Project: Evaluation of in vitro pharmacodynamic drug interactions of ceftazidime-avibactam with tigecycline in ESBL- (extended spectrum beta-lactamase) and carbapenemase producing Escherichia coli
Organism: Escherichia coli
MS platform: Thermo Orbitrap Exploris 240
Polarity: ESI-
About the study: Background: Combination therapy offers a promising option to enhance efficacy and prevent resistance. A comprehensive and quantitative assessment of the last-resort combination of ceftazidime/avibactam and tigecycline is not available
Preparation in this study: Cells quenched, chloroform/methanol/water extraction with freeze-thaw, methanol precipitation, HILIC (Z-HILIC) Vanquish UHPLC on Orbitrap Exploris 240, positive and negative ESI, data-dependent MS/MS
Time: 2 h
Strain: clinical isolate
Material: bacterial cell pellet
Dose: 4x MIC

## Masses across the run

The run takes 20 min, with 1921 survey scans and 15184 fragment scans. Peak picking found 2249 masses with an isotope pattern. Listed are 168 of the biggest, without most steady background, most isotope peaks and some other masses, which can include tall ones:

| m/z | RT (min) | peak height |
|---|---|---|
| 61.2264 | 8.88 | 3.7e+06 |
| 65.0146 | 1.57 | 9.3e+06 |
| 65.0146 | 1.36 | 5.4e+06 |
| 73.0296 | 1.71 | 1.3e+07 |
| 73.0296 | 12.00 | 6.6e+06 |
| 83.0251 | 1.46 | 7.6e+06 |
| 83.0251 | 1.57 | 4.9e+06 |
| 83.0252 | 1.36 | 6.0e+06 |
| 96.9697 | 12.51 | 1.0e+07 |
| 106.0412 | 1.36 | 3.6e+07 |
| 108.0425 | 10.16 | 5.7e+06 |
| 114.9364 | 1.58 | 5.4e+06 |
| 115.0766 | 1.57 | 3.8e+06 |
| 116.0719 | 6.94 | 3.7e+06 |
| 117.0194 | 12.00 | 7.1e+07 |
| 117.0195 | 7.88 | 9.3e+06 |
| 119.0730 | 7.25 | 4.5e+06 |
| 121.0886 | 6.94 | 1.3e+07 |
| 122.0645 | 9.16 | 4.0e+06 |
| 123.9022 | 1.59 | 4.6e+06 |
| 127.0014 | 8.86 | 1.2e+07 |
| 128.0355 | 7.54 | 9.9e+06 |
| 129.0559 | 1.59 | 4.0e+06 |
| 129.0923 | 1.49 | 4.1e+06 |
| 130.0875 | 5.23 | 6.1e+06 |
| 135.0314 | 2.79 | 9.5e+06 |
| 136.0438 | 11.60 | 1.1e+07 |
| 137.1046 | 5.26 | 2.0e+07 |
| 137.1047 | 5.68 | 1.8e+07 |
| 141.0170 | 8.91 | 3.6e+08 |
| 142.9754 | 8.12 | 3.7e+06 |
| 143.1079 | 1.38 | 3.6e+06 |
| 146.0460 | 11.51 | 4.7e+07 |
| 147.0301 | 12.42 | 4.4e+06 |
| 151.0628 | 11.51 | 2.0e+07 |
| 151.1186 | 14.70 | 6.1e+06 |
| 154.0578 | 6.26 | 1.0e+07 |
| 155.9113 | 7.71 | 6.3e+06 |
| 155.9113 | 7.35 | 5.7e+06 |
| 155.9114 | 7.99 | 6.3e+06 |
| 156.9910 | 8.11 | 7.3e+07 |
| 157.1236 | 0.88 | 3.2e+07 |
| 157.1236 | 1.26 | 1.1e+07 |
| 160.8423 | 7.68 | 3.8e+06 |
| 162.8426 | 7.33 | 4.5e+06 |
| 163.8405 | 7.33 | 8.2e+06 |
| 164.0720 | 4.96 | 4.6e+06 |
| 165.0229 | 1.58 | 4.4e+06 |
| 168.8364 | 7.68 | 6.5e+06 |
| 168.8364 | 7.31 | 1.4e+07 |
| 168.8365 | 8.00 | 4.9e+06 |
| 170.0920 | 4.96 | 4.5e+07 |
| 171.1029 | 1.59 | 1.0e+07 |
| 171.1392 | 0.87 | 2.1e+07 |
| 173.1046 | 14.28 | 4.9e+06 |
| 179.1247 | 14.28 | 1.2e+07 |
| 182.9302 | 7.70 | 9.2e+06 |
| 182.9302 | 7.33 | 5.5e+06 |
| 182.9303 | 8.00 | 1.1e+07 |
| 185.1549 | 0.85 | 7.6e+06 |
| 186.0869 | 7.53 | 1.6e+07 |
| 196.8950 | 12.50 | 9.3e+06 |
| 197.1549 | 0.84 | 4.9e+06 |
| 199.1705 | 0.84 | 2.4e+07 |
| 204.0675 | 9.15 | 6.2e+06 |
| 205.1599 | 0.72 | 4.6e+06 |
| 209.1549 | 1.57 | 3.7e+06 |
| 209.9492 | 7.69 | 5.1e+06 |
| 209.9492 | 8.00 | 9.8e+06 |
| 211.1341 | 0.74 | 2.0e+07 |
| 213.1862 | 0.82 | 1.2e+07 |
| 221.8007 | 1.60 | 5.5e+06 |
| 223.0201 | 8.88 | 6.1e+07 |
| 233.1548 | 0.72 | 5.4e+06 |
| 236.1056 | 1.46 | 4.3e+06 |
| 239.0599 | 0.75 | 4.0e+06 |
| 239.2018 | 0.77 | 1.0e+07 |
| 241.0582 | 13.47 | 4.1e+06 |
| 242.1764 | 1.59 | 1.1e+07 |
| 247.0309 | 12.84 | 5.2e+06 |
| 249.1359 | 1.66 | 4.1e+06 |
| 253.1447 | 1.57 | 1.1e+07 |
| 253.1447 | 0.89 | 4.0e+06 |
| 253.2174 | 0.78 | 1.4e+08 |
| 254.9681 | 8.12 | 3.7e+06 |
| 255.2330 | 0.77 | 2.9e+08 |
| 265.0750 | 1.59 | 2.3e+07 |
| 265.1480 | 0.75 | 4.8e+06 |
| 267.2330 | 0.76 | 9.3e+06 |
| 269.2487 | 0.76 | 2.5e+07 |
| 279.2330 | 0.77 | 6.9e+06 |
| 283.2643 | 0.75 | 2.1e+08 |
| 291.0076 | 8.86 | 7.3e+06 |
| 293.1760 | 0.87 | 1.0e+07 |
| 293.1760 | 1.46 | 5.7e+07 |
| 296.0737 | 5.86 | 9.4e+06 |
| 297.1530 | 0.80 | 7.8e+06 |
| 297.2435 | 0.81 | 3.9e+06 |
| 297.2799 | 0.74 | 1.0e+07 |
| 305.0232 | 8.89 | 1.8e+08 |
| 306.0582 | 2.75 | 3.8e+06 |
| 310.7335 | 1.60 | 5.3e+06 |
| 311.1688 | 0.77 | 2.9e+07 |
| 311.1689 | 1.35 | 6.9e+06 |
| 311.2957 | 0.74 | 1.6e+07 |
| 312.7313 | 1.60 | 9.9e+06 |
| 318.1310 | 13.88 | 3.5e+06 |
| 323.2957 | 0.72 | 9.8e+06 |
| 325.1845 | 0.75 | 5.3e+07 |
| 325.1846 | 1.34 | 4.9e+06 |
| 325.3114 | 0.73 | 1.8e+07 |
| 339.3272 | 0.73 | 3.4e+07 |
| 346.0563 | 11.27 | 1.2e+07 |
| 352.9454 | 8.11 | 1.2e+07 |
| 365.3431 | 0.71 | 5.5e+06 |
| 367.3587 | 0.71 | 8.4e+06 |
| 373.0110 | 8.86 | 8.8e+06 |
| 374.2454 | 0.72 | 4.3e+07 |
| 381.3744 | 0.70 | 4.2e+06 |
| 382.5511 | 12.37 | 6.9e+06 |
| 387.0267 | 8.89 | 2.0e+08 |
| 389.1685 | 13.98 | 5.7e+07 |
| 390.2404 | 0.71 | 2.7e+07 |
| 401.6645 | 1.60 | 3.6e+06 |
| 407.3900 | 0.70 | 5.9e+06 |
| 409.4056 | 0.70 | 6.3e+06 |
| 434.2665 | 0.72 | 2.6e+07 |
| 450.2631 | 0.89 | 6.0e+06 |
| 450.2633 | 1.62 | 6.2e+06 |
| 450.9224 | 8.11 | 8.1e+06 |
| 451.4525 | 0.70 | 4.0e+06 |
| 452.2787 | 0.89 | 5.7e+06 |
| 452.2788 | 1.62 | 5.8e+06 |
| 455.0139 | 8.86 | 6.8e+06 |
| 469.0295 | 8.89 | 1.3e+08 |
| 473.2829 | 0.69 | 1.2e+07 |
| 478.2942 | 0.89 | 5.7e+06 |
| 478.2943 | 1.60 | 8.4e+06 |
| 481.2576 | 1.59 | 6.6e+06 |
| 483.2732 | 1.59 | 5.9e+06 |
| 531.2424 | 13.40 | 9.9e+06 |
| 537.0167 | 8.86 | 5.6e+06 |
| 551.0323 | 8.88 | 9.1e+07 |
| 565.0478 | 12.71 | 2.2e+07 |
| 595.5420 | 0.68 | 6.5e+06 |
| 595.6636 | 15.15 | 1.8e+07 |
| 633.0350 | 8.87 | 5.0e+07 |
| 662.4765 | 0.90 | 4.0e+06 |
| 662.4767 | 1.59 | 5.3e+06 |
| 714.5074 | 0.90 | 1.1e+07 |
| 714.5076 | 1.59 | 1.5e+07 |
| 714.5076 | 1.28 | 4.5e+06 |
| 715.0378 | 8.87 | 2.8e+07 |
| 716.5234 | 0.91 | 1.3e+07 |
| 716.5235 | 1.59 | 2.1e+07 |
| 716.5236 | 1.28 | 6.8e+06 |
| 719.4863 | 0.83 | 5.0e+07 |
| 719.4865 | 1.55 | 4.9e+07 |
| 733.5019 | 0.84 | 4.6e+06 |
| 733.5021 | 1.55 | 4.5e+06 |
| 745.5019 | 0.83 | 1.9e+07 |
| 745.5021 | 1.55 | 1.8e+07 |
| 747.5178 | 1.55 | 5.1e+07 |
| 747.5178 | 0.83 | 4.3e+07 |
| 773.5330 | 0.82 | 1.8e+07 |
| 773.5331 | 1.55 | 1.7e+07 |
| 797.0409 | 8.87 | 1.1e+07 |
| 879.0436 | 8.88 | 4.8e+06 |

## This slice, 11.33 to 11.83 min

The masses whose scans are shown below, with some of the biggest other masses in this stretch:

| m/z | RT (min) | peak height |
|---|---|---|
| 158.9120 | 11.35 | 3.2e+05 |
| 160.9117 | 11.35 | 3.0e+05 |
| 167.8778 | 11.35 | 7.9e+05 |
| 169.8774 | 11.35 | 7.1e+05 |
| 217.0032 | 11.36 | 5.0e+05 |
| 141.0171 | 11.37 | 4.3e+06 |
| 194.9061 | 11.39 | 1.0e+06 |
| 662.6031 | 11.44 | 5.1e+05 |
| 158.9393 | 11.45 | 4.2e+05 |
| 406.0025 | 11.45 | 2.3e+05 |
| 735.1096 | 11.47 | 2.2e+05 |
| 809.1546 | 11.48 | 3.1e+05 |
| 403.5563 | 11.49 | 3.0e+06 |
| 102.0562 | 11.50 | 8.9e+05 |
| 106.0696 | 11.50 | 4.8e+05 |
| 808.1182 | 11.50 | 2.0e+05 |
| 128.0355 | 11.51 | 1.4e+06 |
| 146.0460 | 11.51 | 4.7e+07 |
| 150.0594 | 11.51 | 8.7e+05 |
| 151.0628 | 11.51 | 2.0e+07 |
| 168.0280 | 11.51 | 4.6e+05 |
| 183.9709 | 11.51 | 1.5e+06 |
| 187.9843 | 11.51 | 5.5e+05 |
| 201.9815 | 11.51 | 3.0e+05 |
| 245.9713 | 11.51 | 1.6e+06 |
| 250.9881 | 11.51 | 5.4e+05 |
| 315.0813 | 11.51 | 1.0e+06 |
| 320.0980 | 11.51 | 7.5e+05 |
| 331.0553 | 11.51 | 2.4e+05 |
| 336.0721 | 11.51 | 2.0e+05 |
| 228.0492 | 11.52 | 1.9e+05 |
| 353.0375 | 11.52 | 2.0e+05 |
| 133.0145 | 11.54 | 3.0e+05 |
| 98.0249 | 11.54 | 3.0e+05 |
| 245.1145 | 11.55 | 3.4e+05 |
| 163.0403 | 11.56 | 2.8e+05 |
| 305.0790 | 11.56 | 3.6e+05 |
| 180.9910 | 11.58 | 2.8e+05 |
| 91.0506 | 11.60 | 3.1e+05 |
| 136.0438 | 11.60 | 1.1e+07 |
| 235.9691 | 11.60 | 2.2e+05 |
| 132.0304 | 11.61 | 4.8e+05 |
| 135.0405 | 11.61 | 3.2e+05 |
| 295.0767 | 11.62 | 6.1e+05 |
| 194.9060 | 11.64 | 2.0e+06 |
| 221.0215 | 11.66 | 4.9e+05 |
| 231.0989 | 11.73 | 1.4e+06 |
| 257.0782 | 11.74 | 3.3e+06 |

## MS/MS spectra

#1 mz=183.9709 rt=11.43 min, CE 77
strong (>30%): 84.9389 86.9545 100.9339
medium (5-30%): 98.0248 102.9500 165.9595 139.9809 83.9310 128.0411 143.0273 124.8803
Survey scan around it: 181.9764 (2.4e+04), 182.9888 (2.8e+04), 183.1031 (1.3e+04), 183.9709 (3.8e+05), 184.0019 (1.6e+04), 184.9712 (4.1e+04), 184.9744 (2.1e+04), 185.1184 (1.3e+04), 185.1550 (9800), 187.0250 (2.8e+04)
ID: Likely inorganic or metal-containing ion.

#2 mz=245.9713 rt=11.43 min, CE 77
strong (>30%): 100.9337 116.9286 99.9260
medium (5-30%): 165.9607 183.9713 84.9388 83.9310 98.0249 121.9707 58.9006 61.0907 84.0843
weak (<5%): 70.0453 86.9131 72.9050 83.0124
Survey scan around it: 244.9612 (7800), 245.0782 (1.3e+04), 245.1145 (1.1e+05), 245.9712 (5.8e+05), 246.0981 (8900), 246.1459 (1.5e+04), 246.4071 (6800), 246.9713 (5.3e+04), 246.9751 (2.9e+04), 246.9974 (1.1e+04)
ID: Likely inorganic or metal-containing ion.

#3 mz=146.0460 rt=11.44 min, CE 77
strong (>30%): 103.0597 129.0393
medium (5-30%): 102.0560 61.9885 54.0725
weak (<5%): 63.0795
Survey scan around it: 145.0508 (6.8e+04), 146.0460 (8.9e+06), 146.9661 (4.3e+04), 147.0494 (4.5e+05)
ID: The ion is C5H8NO4-. Some main peaks are unassigned, so the spectrum may be mixed.

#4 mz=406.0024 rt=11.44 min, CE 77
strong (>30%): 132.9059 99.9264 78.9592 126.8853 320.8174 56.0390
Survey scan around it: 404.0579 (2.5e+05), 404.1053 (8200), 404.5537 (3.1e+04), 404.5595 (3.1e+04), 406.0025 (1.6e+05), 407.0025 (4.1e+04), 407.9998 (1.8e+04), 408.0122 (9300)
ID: Likely inorganic or metal-containing ion.

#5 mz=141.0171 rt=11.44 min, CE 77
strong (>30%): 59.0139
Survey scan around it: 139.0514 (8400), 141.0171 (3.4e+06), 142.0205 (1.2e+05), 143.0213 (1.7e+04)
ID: Tentative composition C4H6NaO4-. This ion alone may not settle the call.
Peak formulas, by exact mass: 59.0139: C2H3O2- (loss of C2H3NaO2)

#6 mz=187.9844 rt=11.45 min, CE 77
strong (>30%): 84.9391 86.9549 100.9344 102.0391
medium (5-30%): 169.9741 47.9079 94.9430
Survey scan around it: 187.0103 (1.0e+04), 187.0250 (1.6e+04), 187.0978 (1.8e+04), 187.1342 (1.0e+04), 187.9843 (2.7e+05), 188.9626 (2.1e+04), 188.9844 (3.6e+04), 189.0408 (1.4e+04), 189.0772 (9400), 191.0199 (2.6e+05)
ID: Likely inorganic or metal-containing ion.

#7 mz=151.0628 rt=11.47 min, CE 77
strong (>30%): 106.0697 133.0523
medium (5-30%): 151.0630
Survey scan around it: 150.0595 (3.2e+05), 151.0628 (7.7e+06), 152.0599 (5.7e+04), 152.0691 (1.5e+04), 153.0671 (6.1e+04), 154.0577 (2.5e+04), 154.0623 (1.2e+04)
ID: Tentative composition C6H7N4O-. A better scan would help confirm this. Some main peaks are unassigned, so the spectrum may be mixed.

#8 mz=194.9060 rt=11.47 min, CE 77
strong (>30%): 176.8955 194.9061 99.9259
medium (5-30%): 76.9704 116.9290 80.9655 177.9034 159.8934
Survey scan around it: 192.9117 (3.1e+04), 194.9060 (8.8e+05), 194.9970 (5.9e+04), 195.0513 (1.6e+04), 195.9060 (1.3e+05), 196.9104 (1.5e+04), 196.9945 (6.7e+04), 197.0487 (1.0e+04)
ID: Likely inorganic or metal-containing ion.

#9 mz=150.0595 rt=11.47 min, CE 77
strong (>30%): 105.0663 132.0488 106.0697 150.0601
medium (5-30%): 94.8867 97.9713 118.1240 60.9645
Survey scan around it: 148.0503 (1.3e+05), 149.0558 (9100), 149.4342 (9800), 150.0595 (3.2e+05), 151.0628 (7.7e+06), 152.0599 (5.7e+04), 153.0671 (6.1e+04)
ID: Precursor loses H2O to 132.0488.

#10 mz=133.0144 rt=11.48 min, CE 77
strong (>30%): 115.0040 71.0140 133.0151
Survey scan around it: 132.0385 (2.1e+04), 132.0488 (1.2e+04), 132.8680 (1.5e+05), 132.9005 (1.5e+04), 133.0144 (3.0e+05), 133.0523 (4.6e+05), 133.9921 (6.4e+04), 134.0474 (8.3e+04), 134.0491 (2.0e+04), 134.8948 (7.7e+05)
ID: [M-H]- of C4H6O5, probably Malic acid, O=C(O)CC(O)C(=O)O. The spectrum may be mixed.
Peak formulas, by exact mass: 71.0140: C3H3O2- (loss of CH2O3); 115.0040: C4H3O4- (loss of H2O); 133.0151: precursor
Ranked candidates for C4H6O5 [M-H]-: Malic acid, O=C(O)CC(O)C(=O)O: 82%; 2,3-dihydroxy-4-oxobutanoic acid, O=CC(O)C(O)C(=O)O: 3%; none of these: 15%

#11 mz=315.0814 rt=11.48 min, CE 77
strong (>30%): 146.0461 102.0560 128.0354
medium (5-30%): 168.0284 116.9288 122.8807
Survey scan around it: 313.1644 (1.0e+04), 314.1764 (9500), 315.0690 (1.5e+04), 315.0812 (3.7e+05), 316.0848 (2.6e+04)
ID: Elutes with scan 3, and the two masses fit one molecule, C5H9NO4, as [M-H]- there and [2M+Na-2H]- here. Going by this scan only: Unknown.

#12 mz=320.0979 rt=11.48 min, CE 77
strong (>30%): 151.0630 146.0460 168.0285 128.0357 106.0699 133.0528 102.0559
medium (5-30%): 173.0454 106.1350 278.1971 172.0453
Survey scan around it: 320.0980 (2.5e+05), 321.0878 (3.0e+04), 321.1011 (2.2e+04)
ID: Reads as magnesium adduct ion (MgC12H16N4O5-).

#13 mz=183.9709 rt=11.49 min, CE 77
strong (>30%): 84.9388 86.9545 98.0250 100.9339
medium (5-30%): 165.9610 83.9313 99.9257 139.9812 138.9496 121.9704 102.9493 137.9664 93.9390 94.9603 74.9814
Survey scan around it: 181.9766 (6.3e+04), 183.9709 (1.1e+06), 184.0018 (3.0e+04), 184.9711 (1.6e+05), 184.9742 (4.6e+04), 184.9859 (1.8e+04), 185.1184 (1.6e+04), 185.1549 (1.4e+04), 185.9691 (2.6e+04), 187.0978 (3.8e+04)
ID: Likely inorganic or metal-containing ion.

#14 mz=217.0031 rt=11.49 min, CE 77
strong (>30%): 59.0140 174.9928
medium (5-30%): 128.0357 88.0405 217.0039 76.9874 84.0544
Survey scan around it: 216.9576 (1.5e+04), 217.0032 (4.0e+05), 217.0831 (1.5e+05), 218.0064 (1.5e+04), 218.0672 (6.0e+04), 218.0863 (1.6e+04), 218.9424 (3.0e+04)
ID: Formula candidates: C4H11O6P2-, score 0.20. Precursor loses C2H2O to 174.9928.

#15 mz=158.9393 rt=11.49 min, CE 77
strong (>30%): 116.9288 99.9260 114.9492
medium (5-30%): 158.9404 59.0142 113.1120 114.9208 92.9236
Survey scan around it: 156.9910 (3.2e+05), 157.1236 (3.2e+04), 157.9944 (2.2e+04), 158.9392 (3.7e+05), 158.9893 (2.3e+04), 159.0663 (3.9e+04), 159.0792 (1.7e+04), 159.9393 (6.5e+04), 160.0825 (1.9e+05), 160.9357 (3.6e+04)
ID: Likely inorganic or metal-containing ion.

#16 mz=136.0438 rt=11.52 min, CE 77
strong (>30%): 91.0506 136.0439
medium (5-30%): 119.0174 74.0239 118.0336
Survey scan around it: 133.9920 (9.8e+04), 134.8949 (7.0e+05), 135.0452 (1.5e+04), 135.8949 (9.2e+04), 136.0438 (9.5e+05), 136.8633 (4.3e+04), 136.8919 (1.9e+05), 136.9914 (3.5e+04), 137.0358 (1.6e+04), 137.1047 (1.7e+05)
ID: Tentative composition C4H10NO2S-.

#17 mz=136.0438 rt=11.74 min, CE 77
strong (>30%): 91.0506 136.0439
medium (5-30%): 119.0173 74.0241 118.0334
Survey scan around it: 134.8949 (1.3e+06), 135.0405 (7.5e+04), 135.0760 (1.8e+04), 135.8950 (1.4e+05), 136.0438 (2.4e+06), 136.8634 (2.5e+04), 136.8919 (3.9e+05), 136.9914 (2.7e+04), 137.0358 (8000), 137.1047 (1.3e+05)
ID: Tentative composition C4H10NO2S-.

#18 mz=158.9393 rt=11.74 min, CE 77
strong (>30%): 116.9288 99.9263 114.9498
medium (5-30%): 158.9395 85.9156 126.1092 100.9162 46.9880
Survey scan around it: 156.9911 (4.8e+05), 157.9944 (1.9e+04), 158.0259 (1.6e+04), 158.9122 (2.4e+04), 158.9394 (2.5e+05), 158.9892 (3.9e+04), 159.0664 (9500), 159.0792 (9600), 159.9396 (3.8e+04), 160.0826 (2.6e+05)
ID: Likely metal adduct ion.

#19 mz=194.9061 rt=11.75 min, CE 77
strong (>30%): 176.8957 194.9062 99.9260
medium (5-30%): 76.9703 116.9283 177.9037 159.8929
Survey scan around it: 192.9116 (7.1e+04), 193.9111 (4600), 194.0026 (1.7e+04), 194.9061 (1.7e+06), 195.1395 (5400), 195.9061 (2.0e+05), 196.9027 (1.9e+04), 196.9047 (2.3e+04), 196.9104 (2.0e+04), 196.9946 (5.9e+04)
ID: Likely inorganic or metal-containing ion.

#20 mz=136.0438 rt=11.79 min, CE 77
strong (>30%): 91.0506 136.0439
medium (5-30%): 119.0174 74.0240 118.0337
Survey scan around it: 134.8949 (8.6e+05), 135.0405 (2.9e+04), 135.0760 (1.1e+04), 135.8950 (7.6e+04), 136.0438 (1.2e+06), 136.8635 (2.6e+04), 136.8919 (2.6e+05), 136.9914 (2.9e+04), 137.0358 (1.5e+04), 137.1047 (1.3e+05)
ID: Tentative composition C4H10NO2S-.

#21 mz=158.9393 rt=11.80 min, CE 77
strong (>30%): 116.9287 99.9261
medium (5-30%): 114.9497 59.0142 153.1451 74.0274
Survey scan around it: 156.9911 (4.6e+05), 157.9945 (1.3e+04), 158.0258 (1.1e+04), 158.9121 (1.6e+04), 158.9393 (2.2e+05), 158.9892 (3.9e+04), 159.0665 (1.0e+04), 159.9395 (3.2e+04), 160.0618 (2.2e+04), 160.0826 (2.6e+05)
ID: Likely inorganic or metal-containing ion.

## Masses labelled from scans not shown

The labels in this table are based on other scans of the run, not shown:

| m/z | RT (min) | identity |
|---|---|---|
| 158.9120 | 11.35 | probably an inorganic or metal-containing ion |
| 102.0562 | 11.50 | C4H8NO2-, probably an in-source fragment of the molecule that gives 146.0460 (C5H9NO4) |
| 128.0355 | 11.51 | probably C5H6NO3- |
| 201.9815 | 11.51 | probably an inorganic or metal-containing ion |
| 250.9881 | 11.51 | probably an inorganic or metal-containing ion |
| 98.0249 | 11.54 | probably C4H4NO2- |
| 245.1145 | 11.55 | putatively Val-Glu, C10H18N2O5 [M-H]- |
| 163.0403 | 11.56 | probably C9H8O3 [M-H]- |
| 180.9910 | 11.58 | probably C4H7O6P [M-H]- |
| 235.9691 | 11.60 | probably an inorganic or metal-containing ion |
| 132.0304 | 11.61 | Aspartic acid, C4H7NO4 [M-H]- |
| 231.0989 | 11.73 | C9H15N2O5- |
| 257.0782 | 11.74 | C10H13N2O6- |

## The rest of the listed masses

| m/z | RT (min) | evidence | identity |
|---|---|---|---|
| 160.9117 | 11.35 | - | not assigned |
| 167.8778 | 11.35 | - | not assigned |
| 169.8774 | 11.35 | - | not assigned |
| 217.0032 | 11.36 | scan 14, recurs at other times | not assigned (perhaps background, or a peak's tail) |
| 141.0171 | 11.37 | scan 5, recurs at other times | tentatively C4H6NaO4- (perhaps background, or a peak's tail) |
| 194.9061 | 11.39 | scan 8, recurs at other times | probably an inorganic or metal-containing ion (perhaps background, or a peak's tail) |
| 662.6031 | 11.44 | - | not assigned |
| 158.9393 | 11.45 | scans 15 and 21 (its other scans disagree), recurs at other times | probably an inorganic or metal-containing ion (perhaps background, or a peak's tail) |
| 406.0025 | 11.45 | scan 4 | probably an inorganic or metal-containing ion |
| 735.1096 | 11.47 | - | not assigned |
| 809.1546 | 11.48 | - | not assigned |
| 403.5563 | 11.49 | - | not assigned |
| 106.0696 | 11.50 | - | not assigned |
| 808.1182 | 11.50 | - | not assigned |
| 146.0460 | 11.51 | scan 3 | probably C5H8NO4- (the spectrum may be mixed), which with 168.0280, 228.0492, 315.0813 and 102.0562 fits [M-H]- of C5H9NO4 |
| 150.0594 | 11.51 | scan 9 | not assigned |
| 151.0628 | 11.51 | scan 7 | tentatively C6H7N4O- (the spectrum may be mixed) |
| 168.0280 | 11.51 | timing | probably [M+Na-2H]- of the molecule that gives 146.0460 (C5H9NO4) |
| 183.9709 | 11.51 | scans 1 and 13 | probably an inorganic or metal-containing ion |
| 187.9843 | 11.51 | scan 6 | probably an inorganic or metal-containing ion |
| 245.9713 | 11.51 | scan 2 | probably an inorganic or metal-containing ion |
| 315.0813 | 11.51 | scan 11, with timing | probably [2M+Na-2H]- of the molecule that gives 146.0460 (C5H9NO4) |
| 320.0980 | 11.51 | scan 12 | probably a magnesium adduct ion |
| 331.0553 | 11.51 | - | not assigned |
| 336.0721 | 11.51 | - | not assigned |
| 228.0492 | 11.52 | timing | probably [M-H+CH3COONa]- of the molecule that gives 146.0460 (C5H9NO4) |
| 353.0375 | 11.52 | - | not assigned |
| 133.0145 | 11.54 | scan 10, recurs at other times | likely Malic acid, C4H6O5 [M-H]- (the spectrum may be mixed) (perhaps background, or a peak's tail) |
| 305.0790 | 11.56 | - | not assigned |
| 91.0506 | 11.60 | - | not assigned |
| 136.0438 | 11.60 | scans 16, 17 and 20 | tentatively C4H10NO2S- |
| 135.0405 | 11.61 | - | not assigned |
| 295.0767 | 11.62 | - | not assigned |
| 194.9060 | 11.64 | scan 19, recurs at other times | probably an inorganic or metal-containing ion (perhaps background, or a peak's tail) |
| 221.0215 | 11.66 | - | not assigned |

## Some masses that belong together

- At 11.51 min, 5 masses probably come from one molecule, C5H9NO4: 146.0460 [M-H]-, 168.0280 [M+Na-2H]-, 228.0492 [M-H+CH3COONa]-, 315.0813 [2M+Na-2H]- and 102.0562 fragment.